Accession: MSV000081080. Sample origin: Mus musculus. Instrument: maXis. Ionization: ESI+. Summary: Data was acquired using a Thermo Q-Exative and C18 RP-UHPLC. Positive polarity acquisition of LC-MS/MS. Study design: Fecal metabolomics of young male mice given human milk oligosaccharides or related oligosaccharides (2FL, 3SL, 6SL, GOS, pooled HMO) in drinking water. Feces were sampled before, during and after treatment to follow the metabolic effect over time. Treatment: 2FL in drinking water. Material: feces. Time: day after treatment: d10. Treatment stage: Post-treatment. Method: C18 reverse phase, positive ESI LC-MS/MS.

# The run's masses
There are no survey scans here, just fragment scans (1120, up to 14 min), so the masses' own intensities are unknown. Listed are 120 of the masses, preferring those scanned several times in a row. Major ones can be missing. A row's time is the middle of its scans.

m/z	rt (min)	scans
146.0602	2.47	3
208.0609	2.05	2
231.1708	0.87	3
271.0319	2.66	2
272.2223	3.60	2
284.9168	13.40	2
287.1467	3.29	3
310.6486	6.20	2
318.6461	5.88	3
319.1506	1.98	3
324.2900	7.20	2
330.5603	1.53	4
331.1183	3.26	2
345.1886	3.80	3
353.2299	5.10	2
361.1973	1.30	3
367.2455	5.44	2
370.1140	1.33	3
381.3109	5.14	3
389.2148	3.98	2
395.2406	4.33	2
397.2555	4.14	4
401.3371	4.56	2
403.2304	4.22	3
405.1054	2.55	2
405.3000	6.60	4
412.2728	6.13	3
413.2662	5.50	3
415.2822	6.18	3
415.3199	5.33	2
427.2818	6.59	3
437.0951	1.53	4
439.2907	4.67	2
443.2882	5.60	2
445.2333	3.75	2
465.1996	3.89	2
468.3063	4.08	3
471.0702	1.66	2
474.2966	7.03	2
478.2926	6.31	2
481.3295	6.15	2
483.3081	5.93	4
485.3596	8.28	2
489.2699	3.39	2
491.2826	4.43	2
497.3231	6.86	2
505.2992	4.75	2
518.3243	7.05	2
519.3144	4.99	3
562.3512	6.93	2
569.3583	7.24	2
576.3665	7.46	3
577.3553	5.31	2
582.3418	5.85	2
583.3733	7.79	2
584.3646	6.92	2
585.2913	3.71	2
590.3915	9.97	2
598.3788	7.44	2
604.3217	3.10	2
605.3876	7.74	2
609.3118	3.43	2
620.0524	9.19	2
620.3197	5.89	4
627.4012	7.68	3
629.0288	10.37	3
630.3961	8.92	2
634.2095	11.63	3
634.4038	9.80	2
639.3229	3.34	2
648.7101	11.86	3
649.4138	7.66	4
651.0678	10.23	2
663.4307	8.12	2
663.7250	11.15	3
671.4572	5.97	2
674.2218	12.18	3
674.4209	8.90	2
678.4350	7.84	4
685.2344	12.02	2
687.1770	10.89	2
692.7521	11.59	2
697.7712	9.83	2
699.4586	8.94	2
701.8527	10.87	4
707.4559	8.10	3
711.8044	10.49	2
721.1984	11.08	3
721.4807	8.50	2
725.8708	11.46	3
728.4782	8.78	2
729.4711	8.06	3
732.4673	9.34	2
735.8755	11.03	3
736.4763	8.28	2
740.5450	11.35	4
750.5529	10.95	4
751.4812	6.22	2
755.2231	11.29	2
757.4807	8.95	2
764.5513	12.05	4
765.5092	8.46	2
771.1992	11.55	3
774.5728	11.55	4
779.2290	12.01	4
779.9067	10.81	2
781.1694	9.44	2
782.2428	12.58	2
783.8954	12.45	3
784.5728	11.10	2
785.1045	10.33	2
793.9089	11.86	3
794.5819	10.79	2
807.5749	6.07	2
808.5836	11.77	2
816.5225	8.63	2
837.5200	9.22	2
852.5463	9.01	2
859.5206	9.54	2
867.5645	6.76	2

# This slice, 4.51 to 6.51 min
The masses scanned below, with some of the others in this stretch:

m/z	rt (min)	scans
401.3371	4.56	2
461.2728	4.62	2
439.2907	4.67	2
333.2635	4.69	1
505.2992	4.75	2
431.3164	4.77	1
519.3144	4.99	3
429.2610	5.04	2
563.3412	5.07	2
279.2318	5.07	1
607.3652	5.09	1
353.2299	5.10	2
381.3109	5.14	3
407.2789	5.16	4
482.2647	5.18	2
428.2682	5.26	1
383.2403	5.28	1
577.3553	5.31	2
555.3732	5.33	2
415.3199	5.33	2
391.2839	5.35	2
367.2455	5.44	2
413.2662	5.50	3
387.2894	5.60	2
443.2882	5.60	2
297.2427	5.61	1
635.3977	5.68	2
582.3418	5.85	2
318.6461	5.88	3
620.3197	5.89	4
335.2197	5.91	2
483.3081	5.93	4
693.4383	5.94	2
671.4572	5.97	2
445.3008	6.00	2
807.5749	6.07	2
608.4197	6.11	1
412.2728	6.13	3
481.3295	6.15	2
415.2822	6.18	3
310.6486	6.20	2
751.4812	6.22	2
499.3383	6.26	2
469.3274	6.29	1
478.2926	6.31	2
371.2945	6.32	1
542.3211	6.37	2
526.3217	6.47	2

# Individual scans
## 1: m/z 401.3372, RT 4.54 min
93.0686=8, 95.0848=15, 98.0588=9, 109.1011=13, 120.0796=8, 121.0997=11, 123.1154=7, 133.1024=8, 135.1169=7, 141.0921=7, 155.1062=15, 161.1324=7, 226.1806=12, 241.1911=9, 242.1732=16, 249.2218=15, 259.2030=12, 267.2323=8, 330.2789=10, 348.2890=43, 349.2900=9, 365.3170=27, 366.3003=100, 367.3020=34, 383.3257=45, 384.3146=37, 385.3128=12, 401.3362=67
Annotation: C22H45N2O4+; most likely C22H44N2O4 as [M+H]+. No structure assigned. (p = 0.88).
Peaks: 93.0686 C7H9+ | 95.0848 C7H11+ | 98.0588 C5H8NO+ | 109.1011 C8H13+ | 120.0796 C8H10N+ | 123.1154 C9H15+ | 133.1024 C10H13+ | 135.1169 C10H15+ | 141.0921 C8H13O2+ | 155.1062 C9H15O2+ | 161.1324 C12H17+ | 226.1806 C13H24NO2+ | 241.1911 C13H25N2O2+ | 242.1732 C13H24NO3+ | 259.2030 C13H27N2O3+ | 267.2323 C17H31O2+ | 330.2789 C22H36NO+ | 348.2890 C22H38NO2+ | 365.3170 C22H41N2O2+ | 366.3003 C22H40NO3+ | 383.3257 C22H43N2O3+ | 401.3362 C22H45N2O4+ precursor

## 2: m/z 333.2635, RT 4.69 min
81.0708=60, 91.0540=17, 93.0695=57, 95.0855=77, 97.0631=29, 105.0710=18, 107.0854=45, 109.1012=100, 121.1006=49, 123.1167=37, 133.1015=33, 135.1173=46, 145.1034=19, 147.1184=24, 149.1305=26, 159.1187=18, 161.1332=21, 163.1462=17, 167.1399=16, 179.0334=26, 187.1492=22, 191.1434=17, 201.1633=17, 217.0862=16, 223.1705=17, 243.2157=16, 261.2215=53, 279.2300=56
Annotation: The ion is C18H37O5+. (p = 1.00). Likely class: Fatty Acyls.
Peaks: 81.0708 C6H9+ | 91.0540 C7H7+ | 93.0695 C7H9+ | 95.0855 C7H11+ | 105.0710 C8H9+ | 107.0854 C8H11+ | 109.1012 C8H13+ | 121.1006 C9H13+ | 123.1167 C9H15+ | 133.1015 C10H13+ | 135.1173 C10H15+ | 161.1332 C12H17+ | 201.1633 C15H21+ | 261.2215 C18H29O+ | 279.2300 C18H31O2+

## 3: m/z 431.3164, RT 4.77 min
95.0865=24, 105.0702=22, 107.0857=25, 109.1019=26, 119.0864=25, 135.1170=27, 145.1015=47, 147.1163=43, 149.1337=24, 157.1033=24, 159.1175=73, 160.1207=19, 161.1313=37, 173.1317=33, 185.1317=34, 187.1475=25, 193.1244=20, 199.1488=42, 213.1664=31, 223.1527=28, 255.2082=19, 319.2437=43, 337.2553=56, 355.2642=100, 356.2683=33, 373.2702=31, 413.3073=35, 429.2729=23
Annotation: The ion is C27H43O4+. (p = 0.99). Likely class: Steroids and steroid derivatives.
Peaks: 95.0865 C7H11+ | 105.0702 C8H9+ | 107.0857 C8H11+ | 109.1019 C8H13+ | 119.0864 C9H11+ | 135.1170 C10H15+ | 145.1015 C11H13+ | 147.1163 C11H15+ | 149.1337 C11H17+ | 159.1175 C12H15+ | 161.1313 C12H17+ | 173.1317 C13H17+ | 185.1317 C14H17+ | 187.1475 C14H19+ | 199.1488 C15H19+ | 319.2437 C24H31+ | 337.2553 C24H33O+ | 355.2642 C24H35O2+ | 413.3073 C27H41O3+

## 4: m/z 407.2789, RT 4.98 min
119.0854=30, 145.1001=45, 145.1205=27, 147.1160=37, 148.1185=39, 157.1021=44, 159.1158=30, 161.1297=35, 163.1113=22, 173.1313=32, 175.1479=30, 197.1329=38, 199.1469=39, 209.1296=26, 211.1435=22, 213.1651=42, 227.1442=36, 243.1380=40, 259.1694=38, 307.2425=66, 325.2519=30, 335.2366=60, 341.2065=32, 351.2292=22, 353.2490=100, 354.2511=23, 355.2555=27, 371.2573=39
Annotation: Level 3: C24H38O5 | [M+H]+ | 3-alpha-7-beta-12-keto or isomer | CC(CCC(=O)O)C1CCC2C3C(O)CC4CC(O)CCC4(C)C3CC(=O)C12C. Belongs to Steroids and steroid derivatives.
Peaks: 119.0854 C9H11+ | 145.1001 C11H13+ | 147.1160 C11H15+ | 157.1021 C12H13+ | 159.1158 C12H15+ | 173.1313 C13H17+ | 175.1479 C13H19+ | 197.1329 C15H17+ | 199.1469 C15H19+ | 213.1651 C16H21+ | 259.1694 C17H23O2+ | 307.2425 C23H31+ | 325.2519 C23H33O+ | 335.2366 C24H31O+ | 353.2490 C24H33O2+ | 371.2573 C24H35O3+

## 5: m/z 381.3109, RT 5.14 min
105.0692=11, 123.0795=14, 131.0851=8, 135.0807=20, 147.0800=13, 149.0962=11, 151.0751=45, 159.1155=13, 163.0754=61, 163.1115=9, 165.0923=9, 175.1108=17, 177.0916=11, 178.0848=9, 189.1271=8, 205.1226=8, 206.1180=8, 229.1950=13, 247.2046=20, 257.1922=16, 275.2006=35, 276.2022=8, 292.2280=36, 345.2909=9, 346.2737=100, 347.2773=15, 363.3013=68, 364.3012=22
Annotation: Ion formula probably C22H41N2O3+. (p = 0.55).
Peaks: 105.0692 C8H9+ | 123.0795 C8H11O+ | 131.0851 C10H11+ | 135.0807 C9H11O+ | 147.0800 C10H11O+ | 149.0962 C10H13O+ | 151.0751 C9H11O2+ | 159.1155 C12H15+ | 163.0754 C10H11O2+ | 163.1115 C11H15O+ | 165.0923 C10H13O2+ | 175.1108 C12H15O+ | 177.0916 C11H13O2+ | 178.0848 C10H12NO2+ | 189.1271 C13H17O+ | 205.1226 C13H17O2+ | 206.1180 C12H16NO2+ | 247.2046 C17H27O+ | 292.2280 C18H30NO2+ | 345.2909 C22H37N2O+ | 346.2737 C22H36NO2+ | 363.3013 C22H39N2O2+

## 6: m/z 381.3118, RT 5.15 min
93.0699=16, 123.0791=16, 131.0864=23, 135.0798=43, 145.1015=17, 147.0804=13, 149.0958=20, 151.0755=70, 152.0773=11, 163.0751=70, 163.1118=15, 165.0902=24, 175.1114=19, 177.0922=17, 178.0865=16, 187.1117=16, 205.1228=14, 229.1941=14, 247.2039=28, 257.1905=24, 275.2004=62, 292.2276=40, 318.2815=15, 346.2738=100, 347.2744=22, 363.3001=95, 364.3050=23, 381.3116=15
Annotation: Ion formula probably C22H41N2O3+. (p = 0.55).
Peaks: 93.0699 C7H9+ | 123.0791 C8H11O+ | 131.0864 C10H11+ | 135.0798 C9H11O+ | 145.1015 C11H13+ | 147.0804 C10H11O+ | 149.0958 C10H13O+ | 151.0755 C9H11O2+ | 163.0751 C10H11O2+ | 163.1118 C11H15O+ | 165.0902 C10H13O2+ | 175.1114 C12H15O+ | 177.0922 C11H13O2+ | 178.0865 C10H12NO2+ | 187.1117 C13H15O+ | 205.1228 C13H17O2+ | 247.2039 C17H27O+ | 292.2276 C18H30NO2+ | 318.2815 C21H36NO+ | 346.2738 C22H36NO2+ | 363.3001 C22H39N2O2+ | 381.3116 C22H41N2O3+ precursor

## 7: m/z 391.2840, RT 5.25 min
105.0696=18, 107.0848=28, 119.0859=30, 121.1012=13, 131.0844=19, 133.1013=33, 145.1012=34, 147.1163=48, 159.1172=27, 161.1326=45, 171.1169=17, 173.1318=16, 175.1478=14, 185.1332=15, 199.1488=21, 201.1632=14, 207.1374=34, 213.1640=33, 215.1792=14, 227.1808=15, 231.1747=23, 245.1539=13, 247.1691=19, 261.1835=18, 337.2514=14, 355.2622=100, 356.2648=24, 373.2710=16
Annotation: C24H39O4+; most likely C24H38O4 as [M+H]+. No structure assigned. (p = 0.78). Likely class: Steroids and steroid derivatives.
Peaks: 105.0696 C8H9+ | 107.0848 C8H11+ | 119.0859 C9H11+ | 121.1012 C9H13+ | 131.0844 C10H11+ | 133.1013 C10H13+ | 145.1012 C11H13+ | 147.1163 C11H15+ | 159.1172 C12H15+ | 161.1326 C12H17+ | 171.1169 C13H15+ | 173.1318 C13H17+ | 175.1478 C13H19+ | 185.1332 C14H17+ | 199.1488 C15H19+ | 201.1632 C15H21+ | 207.1374 C13H19O2+ | 213.1640 C16H21+ | 215.1792 C16H23+ | 227.1808 C17H23+ | 231.1747 C16H23O+ | 245.1539 C16H21O2+ | 247.1691 C16H23O2+ | 261.1835 C17H25O2+ | 337.2514 C24H33O+ | 355.2622 C24H35O2+ | 373.2710 C24H37O3+
Candidates, with the chance of each: CC(CCC(=O)O)C1CCC2C3CC(=O)C4CC(O)CCC4(C)C3CCC12C as [M+H]+ 0.16 | 3beta,7beta-Dihydroxychol-5-en-24-oic Acid, CC(CCC(=O)O)C1CCC2C3C(O)C=C4CC(O)CCC4(C)C3CCC12C as [M+H]+ 0.06 | Muricholic acid, CC(CCC(=O)O)C1CCC2C3C(O)C(O)C4CC(O)CCC4(C)C3CCC12C as [M+H-H2O]+ 0.04 | 12alpha-hydroxy-3-oxo-5beta-cholan-24-oate, CC(CCC(=O)O)C1CCC2C3CCC4CC(=O)CCC4(C)C3CC(O)C12C as [M+H]+ 0.04 | not listed 0.70

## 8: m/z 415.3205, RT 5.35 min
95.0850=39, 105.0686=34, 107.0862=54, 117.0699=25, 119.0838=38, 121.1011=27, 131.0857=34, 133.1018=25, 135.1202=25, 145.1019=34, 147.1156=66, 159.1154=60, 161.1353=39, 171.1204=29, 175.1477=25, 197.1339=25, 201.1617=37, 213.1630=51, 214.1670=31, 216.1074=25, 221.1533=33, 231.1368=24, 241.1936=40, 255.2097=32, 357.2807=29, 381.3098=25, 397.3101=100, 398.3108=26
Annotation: The ion is C27H43O3+. (p = 0.99). Likely class: Steroids and steroid derivatives.
Peaks: 95.0850 C7H11+ | 105.0686 C8H9+ | 107.0862 C8H11+ | 117.0699 C9H9+ | 121.1011 C9H13+ | 131.0857 C10H11+ | 133.1018 C10H13+ | 145.1019 C11H13+ | 147.1156 C11H15+ | 159.1154 C12H15+ | 175.1477 C13H19+ | 197.1339 C15H17+ | 213.1630 C16H21+ | 221.1533 C14H21O2+ | 231.1368 C15H19O2+ | 241.1936 C18H25+ | 255.2097 C19H27+ | 357.2807 C24H37O2+ | 397.3101 C27H41O2+

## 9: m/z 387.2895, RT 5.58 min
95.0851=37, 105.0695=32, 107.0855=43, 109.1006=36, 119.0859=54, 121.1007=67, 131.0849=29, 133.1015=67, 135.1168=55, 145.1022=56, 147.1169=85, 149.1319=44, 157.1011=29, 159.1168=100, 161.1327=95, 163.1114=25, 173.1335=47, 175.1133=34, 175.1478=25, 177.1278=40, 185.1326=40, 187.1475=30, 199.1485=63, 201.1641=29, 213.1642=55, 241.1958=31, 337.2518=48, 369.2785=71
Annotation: The ion is C25H39O3+. (p = 1.00). Likely class: Steroids and steroid derivatives.
Peaks: 95.0851 C7H11+ | 105.0695 C8H9+ | 107.0855 C8H11+ | 109.1006 C8H13+ | 119.0859 C9H11+ | 121.1007 C9H13+ | 131.0849 C10H11+ | 133.1015 C10H13+ | 135.1168 C10H15+ | 145.1022 C11H13+ | 147.1169 C11H15+ | 149.1319 C11H17+ | 157.1011 C12H13+ | 159.1168 C12H15+ | 161.1327 C12H17+ | 163.1114 C11H15O+ | 173.1335 C13H17+ | 175.1478 C13H19+ | 177.1278 C12H17O+ | 185.1326 C14H17+ | 187.1475 C14H19+ | 199.1485 C15H19+ | 201.1641 C15H21+ | 213.1642 C16H21+ | 241.1958 C18H25+ | 337.2518 C24H33O+ | 369.2785 C25H37O2+

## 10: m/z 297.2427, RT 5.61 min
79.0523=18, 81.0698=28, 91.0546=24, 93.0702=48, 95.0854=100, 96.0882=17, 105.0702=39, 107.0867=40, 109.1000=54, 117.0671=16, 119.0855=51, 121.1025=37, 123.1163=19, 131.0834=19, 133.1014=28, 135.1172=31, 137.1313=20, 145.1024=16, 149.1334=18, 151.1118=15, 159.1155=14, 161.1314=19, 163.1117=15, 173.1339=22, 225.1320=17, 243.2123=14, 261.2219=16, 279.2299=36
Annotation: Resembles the [M+H]+ spectrum of 8-hydroxy-8-(3-octyloxiran-2-yl)octanoic acid (CCCCCCCCC1OC1C(O)CCCCCCC(=O)O, m/z 315.2530); the precursor differs by -H2O. Ion formula C18H33O3+. The scaffold is a hypothesis.
Peaks: 81.0698 C6H9+ | 91.0546 C7H7+ | 93.0702 C7H9+ | 95.0854 C7H11+ | 105.0702 C8H9+ | 107.0867 C8H11+ | 109.1000 C8H13+ | 119.0855 C9H11+ | 123.1163 C9H15+ | 135.1172 C10H15+ | 137.1313 C10H17+ | 145.1024 C11H13+ | 149.1334 C11H17+ | 159.1155 C12H15+ | 161.1314 C12H17+ | 163.1117 C11H15O+ | 243.2123 C18H27+ | 261.2219 C18H29O+ | 279.2299 C18H31O2+

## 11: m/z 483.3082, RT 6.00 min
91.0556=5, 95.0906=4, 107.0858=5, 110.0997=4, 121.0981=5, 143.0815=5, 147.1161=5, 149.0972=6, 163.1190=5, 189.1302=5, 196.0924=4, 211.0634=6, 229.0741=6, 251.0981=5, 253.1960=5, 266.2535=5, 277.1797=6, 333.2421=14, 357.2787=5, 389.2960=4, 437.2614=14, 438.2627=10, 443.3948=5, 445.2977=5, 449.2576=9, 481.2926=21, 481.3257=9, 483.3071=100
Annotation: Fragments with one fitting formula: 149.0972 C10H13O+, 107.0858 C8H11+.

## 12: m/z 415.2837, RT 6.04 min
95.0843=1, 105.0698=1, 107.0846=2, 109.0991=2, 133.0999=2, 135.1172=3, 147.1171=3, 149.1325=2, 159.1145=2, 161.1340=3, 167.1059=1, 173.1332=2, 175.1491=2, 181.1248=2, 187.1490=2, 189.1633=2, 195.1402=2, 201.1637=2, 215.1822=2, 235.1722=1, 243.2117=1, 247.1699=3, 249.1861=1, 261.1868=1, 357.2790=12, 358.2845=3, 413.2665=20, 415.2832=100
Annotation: The ion is C24H40NaO4+. (p = 1.00). Likely class: Steroids and steroid derivatives.
Peaks: 105.0698 C8H9+ | 107.0846 C8H11+ | 135.1172 C10H15+ | 147.1171 C11H15+ | 149.1325 C11H17+ | 167.1059 C10H15O2+ | 173.1332 C13H17+ | 175.1491 C13H19+ | 187.1490 C14H19+ | 189.1633 C14H21+ | 201.1637 C15H21+ | 243.2117 C18H27+ | 247.1699 C16H23O2+ | 249.1861 C16H25O2+ | 261.1868 C17H25O2+ | 415.2832 C24H40NaO4+ precursor

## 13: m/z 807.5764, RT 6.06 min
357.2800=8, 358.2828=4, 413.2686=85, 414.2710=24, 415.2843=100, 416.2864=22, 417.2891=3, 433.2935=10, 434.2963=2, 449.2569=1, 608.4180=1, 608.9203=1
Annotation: The ion is C48H80NaO8+. (p = 0.96). Likely class: Steroids and steroid derivatives.
Peaks: 357.2800 C24H37O2+

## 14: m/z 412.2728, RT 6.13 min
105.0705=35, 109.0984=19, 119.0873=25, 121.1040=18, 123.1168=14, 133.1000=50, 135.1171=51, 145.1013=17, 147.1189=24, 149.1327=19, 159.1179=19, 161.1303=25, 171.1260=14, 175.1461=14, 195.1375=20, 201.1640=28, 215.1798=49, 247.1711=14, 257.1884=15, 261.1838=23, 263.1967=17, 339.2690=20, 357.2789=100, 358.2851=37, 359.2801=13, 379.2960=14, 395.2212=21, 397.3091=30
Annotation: Fragments with one fitting formula: 159.1179 C12H15+, 149.1327 C11H17+, 145.1013 C11H13+, 135.1171 C10H15+, 123.1168 C9H15+, 105.0705 C8H9+.

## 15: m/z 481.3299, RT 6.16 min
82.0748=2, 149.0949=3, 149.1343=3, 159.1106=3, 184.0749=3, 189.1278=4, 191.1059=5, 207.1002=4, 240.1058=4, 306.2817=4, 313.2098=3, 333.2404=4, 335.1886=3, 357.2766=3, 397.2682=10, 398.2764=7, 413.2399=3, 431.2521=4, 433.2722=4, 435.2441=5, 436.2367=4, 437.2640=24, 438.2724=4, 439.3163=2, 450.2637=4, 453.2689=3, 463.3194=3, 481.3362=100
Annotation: Candidate ion formulas, none certain: C26H45N2O6+ 0.10. Precursor loses H2O to 463.3194.

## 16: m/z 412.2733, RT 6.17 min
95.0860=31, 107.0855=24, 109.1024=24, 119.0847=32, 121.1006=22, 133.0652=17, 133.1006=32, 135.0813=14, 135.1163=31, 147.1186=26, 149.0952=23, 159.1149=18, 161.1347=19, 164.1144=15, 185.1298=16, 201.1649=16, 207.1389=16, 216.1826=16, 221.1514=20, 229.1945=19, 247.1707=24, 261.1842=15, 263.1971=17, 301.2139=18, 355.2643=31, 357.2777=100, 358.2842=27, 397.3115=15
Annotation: Fragments with one fitting formula: 135.0813 C9H11O+, 109.1024 C8H13+, 107.0855 C8H11+, 95.0860 C7H11+.

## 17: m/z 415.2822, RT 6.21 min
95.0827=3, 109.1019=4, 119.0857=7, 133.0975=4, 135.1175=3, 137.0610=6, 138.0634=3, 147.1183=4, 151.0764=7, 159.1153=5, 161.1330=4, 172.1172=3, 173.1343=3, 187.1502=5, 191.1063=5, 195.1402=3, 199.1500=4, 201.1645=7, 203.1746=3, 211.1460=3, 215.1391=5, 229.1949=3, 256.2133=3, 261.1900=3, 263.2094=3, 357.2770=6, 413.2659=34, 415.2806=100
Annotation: Ion formula probably C24H40NaO4+. (p = 0.66).
Peaks: 109.1019 C8H13+ | 119.0857 C9H11+ | 135.1175 C10H15+ | 137.0610 C8H9O2+ | 151.0764 C9H11O2+ | 161.1330 C12H17+ | 191.1063 C12H15O2+ | 201.1645 C15H21+ | 215.1391 C13H20NaO+ | 229.1949 C17H25+ | 415.2806 C24H40NaO4+ precursor
Candidates for C24H40O4 [M+Na]+, with the chance of each: Deoxycholic acid, CC(CCC(=O)O)C1CCC2C3CCC4CC(O)CCC4(C)C3CC(O)C12C 0.11 | ChenoDeoxyCholic acid, CC(CCC(=O)O)C1CCC2C3C(O)CC4CC(O)CCC4(C)C3CCC12C 0.04 | not listed 0.85

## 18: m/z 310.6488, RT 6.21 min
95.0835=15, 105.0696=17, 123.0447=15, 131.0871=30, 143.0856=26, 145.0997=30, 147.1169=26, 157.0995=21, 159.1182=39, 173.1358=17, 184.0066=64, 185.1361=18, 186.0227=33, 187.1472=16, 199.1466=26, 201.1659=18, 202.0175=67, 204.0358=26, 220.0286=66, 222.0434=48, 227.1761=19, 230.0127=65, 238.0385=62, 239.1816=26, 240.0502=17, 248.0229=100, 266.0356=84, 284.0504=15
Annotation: Fragments with one fitting formula: 105.0696 C8H9+.

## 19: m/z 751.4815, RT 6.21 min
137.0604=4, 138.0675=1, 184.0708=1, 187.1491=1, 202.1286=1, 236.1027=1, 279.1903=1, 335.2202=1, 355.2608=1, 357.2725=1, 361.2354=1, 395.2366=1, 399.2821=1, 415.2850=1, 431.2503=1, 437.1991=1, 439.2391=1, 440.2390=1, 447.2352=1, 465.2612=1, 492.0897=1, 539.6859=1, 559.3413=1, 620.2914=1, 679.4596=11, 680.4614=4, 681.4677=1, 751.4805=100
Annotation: Ion formula probably C36H72NaO14+. This ion alone may not settle the call. (p = 0.78).
Peaks: 137.0604 C8H9O2+ | 187.1491 C14H19+ | 431.2503 C18H39O11+ | 437.1991 C17H34NaO11+ | 559.3413 C27H52NaO10+ | 751.4805 C36H72NaO14+ precursor

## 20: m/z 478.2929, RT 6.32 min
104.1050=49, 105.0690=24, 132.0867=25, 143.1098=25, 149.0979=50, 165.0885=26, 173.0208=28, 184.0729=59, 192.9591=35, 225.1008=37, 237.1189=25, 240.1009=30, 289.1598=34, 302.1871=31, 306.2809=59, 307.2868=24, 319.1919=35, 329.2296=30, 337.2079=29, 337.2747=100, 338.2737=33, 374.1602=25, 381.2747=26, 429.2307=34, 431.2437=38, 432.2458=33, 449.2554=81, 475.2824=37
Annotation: Ion formula probably C23H45NO7P+. (p = 0.56). Likely class: Glycerophospholipids.
Peaks: 105.0690 C8H9+ | 173.0208 C3H10O6P+ | 184.0729 C5H15NO4P+ | 302.1871 C15H29NO3P+ | 306.2809 C20H36NO+ | 337.2747 C21H37O3+ | 381.2747 C19H42O5P+

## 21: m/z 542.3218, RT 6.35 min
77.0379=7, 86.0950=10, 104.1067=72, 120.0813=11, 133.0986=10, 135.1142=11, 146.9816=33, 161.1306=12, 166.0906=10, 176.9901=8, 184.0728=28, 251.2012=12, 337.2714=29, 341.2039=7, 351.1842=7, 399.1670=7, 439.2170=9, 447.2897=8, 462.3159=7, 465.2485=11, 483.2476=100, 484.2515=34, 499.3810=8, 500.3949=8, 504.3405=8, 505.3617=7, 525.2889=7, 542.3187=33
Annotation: Likely the lipid LPC 20:5 (C28H48NO7P, [M+H]+). (p = 0.76).
Peaks: 77.0379 C6H5+ | 104.1067 C5H14NO+ | 120.0813 C8H10N+ | 184.0728 C5H15NO4P+ | 251.2012 C16H27O2+ | 337.2714 C21H37O3+ | 462.3159 C27H45NO3P+ | 483.2476 C25H40O7P+ | 542.3187 C28H49NO7P+ precursor

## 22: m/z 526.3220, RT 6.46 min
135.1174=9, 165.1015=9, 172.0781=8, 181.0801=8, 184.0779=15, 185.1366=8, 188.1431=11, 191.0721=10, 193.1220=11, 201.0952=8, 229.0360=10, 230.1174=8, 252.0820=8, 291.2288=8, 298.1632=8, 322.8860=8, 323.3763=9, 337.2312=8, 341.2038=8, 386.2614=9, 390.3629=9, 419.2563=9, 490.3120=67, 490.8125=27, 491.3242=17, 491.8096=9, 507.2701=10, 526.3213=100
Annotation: Fragments with one fitting formula: 135.1174 C10H15+.

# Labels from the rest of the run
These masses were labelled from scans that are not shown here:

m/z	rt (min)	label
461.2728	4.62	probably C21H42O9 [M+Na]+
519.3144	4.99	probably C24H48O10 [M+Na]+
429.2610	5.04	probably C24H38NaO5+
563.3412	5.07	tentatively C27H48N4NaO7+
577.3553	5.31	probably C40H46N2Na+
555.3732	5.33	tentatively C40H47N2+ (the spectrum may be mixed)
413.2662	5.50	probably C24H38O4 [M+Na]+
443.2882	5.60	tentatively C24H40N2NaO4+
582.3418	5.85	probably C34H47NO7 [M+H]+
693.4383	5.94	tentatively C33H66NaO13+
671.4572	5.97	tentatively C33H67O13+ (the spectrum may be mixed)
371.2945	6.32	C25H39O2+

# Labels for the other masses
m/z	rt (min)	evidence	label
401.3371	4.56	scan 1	probably C22H44N2O4 [M+H]+
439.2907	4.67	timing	probably [M+H]+ of the molecule that gives 461.2728 (C21H42O9)
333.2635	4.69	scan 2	C18H37O5+
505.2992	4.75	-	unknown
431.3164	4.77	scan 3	C27H43O4+
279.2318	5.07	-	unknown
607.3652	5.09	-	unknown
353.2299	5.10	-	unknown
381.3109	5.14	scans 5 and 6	tentatively C22H41N2O3+
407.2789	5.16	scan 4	tentatively 3-alpha-7-beta-12-keto or an isomer, C24H38O5 [M+H]+
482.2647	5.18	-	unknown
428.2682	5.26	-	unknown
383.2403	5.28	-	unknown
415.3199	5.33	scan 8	C27H43O3+
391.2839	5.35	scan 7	probably C24H38O4 [M+H]+
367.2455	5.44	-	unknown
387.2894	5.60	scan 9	C25H39O3+
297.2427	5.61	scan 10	C18H33O3+
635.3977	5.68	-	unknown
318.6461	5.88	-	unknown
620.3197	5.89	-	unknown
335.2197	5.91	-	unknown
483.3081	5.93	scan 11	unknown
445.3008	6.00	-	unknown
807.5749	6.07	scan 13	C48H80NaO8+
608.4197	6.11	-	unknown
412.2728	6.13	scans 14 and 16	unknown
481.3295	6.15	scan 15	unknown
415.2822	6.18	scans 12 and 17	C24H40NaO4+
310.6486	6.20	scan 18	unknown
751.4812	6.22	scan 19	tentatively C36H72NaO14+
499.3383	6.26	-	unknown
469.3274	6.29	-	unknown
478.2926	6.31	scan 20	tentatively C23H45NO7P+
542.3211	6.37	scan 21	likely LPC 20:5, C28H48NO7P [M+H]+
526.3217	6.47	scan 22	unknown

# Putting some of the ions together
- At 4.62 min, 2 masses probably come from one molecule, C21H42O9: 461.2728 [M+Na]+ and 439.2907 [M+H]+.